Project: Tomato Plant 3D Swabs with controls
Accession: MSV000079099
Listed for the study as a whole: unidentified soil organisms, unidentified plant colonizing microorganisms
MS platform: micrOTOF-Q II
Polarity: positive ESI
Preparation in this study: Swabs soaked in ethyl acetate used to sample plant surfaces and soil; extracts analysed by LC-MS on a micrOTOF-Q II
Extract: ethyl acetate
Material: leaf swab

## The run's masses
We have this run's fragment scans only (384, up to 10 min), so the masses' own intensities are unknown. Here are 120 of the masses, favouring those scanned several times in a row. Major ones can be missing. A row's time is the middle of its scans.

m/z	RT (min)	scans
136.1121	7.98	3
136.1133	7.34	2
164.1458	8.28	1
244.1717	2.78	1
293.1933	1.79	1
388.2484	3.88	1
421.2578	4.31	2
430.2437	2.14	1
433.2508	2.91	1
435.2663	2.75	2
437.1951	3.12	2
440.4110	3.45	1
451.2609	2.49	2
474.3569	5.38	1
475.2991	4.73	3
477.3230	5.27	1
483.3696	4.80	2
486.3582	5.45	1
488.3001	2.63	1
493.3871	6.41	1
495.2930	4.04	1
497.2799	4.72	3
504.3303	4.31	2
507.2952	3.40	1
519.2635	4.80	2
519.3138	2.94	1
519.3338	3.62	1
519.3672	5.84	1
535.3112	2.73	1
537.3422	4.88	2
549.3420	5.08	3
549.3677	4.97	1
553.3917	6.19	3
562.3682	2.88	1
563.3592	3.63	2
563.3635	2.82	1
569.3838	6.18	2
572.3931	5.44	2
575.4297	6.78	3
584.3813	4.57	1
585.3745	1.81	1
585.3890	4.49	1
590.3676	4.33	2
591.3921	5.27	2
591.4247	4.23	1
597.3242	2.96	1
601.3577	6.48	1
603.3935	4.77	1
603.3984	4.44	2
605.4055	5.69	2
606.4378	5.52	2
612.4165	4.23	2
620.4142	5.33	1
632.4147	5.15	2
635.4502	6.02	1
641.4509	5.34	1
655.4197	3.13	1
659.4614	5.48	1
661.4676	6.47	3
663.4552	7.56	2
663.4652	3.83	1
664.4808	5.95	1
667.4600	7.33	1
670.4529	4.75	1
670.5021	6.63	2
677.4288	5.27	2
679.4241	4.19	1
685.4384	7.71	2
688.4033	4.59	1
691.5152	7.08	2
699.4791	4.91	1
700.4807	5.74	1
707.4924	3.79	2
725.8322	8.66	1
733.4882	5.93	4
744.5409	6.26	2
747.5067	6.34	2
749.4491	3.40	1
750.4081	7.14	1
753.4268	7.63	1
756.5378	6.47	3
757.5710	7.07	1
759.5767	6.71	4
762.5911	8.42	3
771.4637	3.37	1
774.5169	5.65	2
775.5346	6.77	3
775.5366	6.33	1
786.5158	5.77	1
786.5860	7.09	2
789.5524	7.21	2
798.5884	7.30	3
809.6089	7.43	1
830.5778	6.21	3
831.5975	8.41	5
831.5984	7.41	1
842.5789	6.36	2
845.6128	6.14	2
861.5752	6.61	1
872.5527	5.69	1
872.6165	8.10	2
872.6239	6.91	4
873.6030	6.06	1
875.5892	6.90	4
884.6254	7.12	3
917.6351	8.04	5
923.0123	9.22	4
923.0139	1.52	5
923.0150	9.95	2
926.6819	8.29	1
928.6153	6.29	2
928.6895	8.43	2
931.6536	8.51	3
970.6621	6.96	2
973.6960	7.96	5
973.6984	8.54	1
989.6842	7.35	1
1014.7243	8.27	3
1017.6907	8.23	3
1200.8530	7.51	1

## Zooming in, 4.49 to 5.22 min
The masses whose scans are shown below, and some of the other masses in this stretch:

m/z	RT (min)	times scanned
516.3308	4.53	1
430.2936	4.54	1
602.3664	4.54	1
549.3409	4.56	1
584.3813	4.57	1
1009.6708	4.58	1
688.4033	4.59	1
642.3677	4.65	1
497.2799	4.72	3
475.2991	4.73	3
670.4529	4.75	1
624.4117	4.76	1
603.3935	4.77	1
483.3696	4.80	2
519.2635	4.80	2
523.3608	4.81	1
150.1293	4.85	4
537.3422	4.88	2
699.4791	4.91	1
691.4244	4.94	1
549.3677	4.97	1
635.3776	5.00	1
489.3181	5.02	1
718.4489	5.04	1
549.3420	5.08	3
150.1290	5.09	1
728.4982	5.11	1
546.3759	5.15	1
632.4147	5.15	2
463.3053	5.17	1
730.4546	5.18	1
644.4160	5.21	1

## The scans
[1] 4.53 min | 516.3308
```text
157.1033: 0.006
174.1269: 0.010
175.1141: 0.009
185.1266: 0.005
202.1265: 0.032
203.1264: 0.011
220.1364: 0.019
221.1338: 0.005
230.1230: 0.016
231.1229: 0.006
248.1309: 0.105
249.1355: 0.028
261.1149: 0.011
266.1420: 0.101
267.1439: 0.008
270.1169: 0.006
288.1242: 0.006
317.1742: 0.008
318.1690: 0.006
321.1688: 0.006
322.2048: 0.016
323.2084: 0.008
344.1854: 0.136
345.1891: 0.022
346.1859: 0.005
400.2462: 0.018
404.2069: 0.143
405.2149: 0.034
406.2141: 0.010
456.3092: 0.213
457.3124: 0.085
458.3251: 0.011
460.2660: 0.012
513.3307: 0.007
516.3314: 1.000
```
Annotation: C28H47NNaO6+; most likely C28H47NO6 as [M+Na]+. No structure assigned. This scan alone may not settle the call. Estimated probability 0.79.
Peak assignments:
- 175.1141: C12H15O+
- 203.1264: C10H19O4+
- 220.1364: C13H18NO2+
- 248.1309: C14H18NO3+
- 261.1149: C15H17O4+
- 266.1420: C14H20NO4+
- 322.2048: C18H28NO4+
- 344.1854: C18H27NNaO4+
- 400.2462: C22H35NNaO4+
- 404.2069: C20H31NNaO6+
- 456.3092: C26H43NNaO4+ loss of C2H4O2
- 460.2660: C24H39NNaO6+ loss of C4H8
- 516.3314: precursor

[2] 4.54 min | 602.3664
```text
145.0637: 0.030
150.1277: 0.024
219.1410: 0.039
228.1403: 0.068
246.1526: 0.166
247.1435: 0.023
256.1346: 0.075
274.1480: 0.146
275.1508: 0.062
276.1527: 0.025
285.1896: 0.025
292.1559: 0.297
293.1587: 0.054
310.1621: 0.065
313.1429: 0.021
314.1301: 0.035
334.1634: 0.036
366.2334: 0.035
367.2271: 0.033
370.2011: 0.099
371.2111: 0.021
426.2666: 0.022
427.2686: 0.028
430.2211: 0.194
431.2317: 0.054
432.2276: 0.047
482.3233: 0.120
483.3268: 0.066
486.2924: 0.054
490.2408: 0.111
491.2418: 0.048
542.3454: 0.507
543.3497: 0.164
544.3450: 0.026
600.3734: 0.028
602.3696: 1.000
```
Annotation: Ion formula probably C32H53NNaO8+. Estimated probability 0.63.
Peak assignments:
- 219.1410: C14H19O2+
- 228.1403: C15H18NO+
- 246.1526: C15H20NO2+
- 274.1480: C16H20NO3+
- 285.1896: C19H25O2+
- 366.2334: C20H32NO5+
- 367.2271: C22H32NaO3+
- 370.2011: C20H29NNaO4+
- 371.2111: C19H31O7+
- 426.2666: C24H37NNaO4+
- 430.2211: C22H33NNaO6+
- 483.3268: C25H48NaO7+
- 490.2408: C24H37NNaO8+
- 542.3454: C30H49NNaO6+ loss of C2H4O2
- 602.3696: precursor

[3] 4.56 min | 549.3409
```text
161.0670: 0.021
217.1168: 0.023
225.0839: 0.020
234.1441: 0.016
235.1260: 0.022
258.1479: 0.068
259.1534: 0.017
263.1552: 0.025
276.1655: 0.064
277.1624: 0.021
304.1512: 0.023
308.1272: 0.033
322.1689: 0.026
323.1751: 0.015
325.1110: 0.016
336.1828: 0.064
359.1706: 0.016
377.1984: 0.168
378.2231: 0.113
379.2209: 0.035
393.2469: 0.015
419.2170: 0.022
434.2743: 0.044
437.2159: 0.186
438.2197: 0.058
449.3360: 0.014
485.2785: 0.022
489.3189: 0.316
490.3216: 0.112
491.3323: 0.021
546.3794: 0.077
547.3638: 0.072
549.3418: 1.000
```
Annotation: Ion formula probably C29H50NaO8+. Estimated probability 0.51.
Peak assignments:
- 277.1624: C20H21O+
- 323.1751: C14H27O8+
- 377.1984: C19H30NaO6+
- 437.2159: C21H34NaO8+
- 489.3189: C27H46NaO6+ loss of C2H4O2
- 491.3323: C27H48NaO6+ loss of C2H2O2
- 549.3418: precursor

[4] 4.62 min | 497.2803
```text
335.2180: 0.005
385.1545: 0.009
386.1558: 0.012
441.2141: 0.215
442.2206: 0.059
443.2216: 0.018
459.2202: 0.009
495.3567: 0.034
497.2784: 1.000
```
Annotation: [M+Na]+ of C28H43O4P; best candidate, uncertain: bis(2,4-ditert-butylphenyl) hydrogen phosphate, CC(C)(C)c1ccc(OP(=O)(O)Oc2ccc(C(C)(C)C)cc2C(C)(C)C)c(C(C)(C)C)c1. Estimated probability 0.53. Class: Organic phosphoric acids and derivatives. This ion alone may not settle the call.
Peak assignments:
- 385.1545: C20H27NaO4P+
- 441.2141: C24H35NaO4P+ loss of C4H8
- 497.2784: precursor

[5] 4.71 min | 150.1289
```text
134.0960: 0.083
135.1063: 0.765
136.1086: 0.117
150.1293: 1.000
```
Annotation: Ion formula probably C10H16N+. Estimated probability 0.90.
Peak assignments:
- 134.0960: C9H12N+ loss of CH4
- 150.1293: precursor

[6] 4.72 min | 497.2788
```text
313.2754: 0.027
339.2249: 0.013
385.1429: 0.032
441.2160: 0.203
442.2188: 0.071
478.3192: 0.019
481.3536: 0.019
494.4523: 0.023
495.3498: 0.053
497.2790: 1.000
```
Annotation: Ion formula C28H43NaO4P+; adduct and structure open. This ion alone may not settle the call.

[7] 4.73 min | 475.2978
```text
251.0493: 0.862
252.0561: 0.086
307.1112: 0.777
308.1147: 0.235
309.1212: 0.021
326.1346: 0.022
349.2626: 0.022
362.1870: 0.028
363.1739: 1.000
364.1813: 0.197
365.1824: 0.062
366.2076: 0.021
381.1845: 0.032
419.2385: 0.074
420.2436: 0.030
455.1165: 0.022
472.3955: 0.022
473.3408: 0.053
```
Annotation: Appears at about the same time as scan 4, and the two masses fit one molecule, C28H43O4P, as [M+Na]+ there and [M+H]+ here. So this ion is probably C28H44O4P+.
Peak assignments:
- 307.1112: C16H20O4P+
- 363.1739: C20H28O4P+
- 419.2385: C24H36O4P+ loss of C4H8

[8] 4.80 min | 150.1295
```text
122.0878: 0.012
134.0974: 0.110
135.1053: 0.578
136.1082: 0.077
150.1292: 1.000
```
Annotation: Ion formula probably C10H16N+. This scan alone may not settle the call. Estimated probability 0.67.
Peak assignments:
- 134.0974: C9H12N+ loss of CH4
- 150.1292: precursor

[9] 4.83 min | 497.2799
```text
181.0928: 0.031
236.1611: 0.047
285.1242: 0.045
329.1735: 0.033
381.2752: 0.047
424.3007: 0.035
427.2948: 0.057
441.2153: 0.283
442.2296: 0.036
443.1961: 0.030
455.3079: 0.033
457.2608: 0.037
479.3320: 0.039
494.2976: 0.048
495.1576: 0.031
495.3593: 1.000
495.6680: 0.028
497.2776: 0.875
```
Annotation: Ion formula probably C28H43NaO4P+. This ion alone may not settle the call.

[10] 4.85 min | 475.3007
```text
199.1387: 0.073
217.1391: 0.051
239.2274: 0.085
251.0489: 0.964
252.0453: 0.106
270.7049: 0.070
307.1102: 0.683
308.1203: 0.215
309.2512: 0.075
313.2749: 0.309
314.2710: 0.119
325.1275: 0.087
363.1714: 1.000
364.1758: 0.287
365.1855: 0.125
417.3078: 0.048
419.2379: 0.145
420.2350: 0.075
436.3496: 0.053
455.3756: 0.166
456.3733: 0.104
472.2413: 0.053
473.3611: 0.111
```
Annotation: This mass peaks at the same time as that of scan 4, and together they fit one molecule, C28H43O4P, as [M+Na]+ there and [M+H]+ here. The ion is then C28H44O4P+.
Peak assignments:
- 307.1102: C16H20O4P+
- 363.1714: C20H28O4P+
- 365.1855: C20H30O4P+
- 419.2379: C24H36O4P+ loss of C4H8

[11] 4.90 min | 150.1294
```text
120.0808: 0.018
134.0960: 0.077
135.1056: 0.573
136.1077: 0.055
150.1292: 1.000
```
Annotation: Ion formula probably C10H16N+. Estimated probability 0.90.
Peak assignments:
- 134.0960: C9H12N+ loss of CH4
- 150.1292: precursor

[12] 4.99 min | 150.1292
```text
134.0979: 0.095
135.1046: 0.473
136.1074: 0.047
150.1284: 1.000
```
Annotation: Ion formula probably C10H16N+. This scan alone may not settle the call. Estimated probability 0.66.
Peak assignments:
- 134.0979: C9H12N+ loss of CH4
- 150.1284: precursor

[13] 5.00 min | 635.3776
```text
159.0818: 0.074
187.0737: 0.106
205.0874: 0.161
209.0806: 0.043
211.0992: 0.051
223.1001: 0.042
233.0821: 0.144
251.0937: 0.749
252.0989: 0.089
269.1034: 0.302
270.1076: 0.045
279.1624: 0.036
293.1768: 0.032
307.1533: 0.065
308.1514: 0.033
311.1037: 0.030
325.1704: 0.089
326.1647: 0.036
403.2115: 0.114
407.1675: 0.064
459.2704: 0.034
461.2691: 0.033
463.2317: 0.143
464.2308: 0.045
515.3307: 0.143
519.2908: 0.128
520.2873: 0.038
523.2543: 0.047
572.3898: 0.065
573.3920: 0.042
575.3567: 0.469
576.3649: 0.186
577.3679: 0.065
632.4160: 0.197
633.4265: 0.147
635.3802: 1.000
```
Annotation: Ion formula probably C33H56NaO10+. This scan alone may not settle the call. Estimated probability 0.71.
Peak assignments:
- 159.0818: C11H11O+
- 187.0737: C10H12NaO2+
- 205.0874: C12H13O3+
- 211.0992: C11H15O4+
- 223.1001: C12H15O4+
- 251.0937: C13H15O5+
- 279.1624: C16H23O4+
- 403.2115: C21H32NaO6+
- 407.1675: C19H28NaO8+
- 459.2704: C25H40NaO6+
- 461.2691: C21H42NaO9+
- 463.2317: C23H36NaO8+
- 515.3307: C29H48NaO6+
- 519.2908: C27H44NaO8+
- 523.2543: C25H40NaO10+
- 575.3567: C31H52NaO8+ loss of C2H4O2
- 635.3802: precursor

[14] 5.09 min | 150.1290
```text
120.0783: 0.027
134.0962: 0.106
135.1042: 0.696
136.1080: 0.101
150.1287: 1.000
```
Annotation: Ion formula probably C10H16N+. Estimated probability 0.90.
Peak assignments:
- 134.0962: C9H12N+ loss of CH4
- 150.1287: precursor

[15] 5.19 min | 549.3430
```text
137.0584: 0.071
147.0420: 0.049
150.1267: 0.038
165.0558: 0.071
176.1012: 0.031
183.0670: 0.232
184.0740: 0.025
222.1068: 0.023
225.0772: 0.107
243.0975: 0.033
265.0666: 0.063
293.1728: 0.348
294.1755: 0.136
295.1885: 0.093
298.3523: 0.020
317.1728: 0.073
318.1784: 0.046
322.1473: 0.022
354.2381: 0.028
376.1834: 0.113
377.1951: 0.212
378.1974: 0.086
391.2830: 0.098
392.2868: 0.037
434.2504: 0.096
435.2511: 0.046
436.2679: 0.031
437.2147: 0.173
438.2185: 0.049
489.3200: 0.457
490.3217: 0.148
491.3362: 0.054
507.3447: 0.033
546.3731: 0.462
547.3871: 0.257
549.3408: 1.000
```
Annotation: C29H50NaO8+; most likely C29H50O8 as [M+Na]+. No structure assigned. This scan alone may not settle the call. Estimated probability 0.87.
Peak assignments:
- 137.0584: C6H10NaO2+
- 147.0420: C7H8NaO2+
- 165.0558: C9H9O3+
- 183.0670: C9H11O4+
- 225.0772: C11H13O5+
- 243.0975: C13H16NaO3+
- 317.1728: C17H26NaO4+
- 377.1951: C19H30NaO6+
- 437.2147: C21H34NaO8+
- 489.3200: C27H46NaO6+ loss of C2H4O2
- 549.3408: precursor

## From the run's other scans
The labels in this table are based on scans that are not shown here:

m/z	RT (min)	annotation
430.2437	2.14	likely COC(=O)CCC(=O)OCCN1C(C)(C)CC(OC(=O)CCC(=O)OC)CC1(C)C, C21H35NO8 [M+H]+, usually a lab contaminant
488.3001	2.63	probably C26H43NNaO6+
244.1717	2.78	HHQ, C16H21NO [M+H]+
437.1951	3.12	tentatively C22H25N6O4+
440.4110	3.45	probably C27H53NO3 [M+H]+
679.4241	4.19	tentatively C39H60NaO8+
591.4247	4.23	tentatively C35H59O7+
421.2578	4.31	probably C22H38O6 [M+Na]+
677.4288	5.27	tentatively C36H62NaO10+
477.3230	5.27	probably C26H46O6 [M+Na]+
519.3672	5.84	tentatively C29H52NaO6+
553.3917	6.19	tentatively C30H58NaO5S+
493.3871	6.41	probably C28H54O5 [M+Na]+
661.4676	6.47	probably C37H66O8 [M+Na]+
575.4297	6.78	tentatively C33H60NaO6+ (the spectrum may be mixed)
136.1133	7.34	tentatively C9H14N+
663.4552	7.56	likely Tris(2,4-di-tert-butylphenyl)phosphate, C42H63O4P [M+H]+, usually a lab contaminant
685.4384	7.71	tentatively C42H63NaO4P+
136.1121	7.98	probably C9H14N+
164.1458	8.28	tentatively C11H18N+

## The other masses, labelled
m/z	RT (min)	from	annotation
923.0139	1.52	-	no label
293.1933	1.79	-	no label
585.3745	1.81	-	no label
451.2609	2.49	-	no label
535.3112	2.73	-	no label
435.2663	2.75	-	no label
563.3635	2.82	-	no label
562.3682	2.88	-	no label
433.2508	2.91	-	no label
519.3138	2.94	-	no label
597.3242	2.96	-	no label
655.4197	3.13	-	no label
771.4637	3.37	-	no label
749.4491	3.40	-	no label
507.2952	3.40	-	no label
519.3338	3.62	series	likely an ethoxylated polymer, one of a series with steps of C2H4O
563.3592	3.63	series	likely an ethoxylated polymer, one of a series with steps of C2H4O
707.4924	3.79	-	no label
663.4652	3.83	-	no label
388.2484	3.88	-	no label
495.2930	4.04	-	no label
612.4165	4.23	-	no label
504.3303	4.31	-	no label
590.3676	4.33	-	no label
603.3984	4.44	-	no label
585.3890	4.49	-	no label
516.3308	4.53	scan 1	probably C28H47NO6 [M+Na]+
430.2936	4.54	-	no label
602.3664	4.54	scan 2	tentatively C32H53NNaO8+
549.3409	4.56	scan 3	tentatively C29H50NaO8+
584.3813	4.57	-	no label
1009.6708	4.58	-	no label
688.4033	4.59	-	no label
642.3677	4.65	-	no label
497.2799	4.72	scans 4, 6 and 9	tentatively bis(2,4-ditert-butylphenyl) hydrogen phosphate, C28H43O4P [M+Na]+, usually a lab contaminant
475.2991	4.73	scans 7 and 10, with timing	probably [M+H]+ of the molecule that gives 497.2799 (C28H43O4P), usually a lab contaminant
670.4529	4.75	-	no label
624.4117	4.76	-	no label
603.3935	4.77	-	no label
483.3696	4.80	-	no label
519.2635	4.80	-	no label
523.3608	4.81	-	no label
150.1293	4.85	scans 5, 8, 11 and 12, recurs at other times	tentatively C10H16N+ (perhaps background, or a peak's tail)
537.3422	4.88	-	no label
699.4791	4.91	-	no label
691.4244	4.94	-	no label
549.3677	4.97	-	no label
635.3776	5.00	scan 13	tentatively C33H56NaO10+
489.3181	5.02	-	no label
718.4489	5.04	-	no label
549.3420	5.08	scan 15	probably C29H50O8 [M+Na]+
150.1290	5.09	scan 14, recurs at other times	tentatively C10H16N+ (perhaps background, or a peak's tail)
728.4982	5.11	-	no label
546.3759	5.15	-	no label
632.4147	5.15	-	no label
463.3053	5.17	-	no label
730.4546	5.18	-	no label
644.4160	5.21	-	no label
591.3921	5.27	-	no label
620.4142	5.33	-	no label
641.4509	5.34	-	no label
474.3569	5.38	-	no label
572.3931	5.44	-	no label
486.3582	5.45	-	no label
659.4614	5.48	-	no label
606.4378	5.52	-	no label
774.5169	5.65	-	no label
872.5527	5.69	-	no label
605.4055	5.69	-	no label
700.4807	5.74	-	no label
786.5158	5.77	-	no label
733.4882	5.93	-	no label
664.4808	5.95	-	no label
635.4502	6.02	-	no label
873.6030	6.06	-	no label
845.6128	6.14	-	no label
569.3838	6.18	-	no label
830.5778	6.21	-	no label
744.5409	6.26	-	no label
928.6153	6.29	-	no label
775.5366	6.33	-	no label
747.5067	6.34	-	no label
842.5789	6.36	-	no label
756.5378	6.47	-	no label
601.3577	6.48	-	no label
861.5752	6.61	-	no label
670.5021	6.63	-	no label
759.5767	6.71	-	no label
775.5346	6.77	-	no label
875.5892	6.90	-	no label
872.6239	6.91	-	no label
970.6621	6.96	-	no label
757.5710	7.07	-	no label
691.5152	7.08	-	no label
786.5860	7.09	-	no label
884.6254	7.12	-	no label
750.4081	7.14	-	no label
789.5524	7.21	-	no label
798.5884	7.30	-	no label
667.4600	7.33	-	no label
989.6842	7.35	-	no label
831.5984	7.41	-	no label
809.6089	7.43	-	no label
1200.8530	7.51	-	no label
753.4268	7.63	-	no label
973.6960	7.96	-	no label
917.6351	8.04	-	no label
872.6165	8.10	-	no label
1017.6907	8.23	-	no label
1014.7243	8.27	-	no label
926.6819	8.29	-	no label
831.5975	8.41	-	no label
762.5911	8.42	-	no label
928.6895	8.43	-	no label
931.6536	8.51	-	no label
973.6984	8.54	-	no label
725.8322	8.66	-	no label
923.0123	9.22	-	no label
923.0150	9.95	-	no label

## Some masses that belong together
- At 4.72 min, 2 masses probably come from one molecule, tentatively bis(2,4-ditert-butylphenyl) hydrogen phosphate (C28H43O4P), usually a lab contaminant: 497.2799 [M+Na]+ and 475.2991 [M+H]+.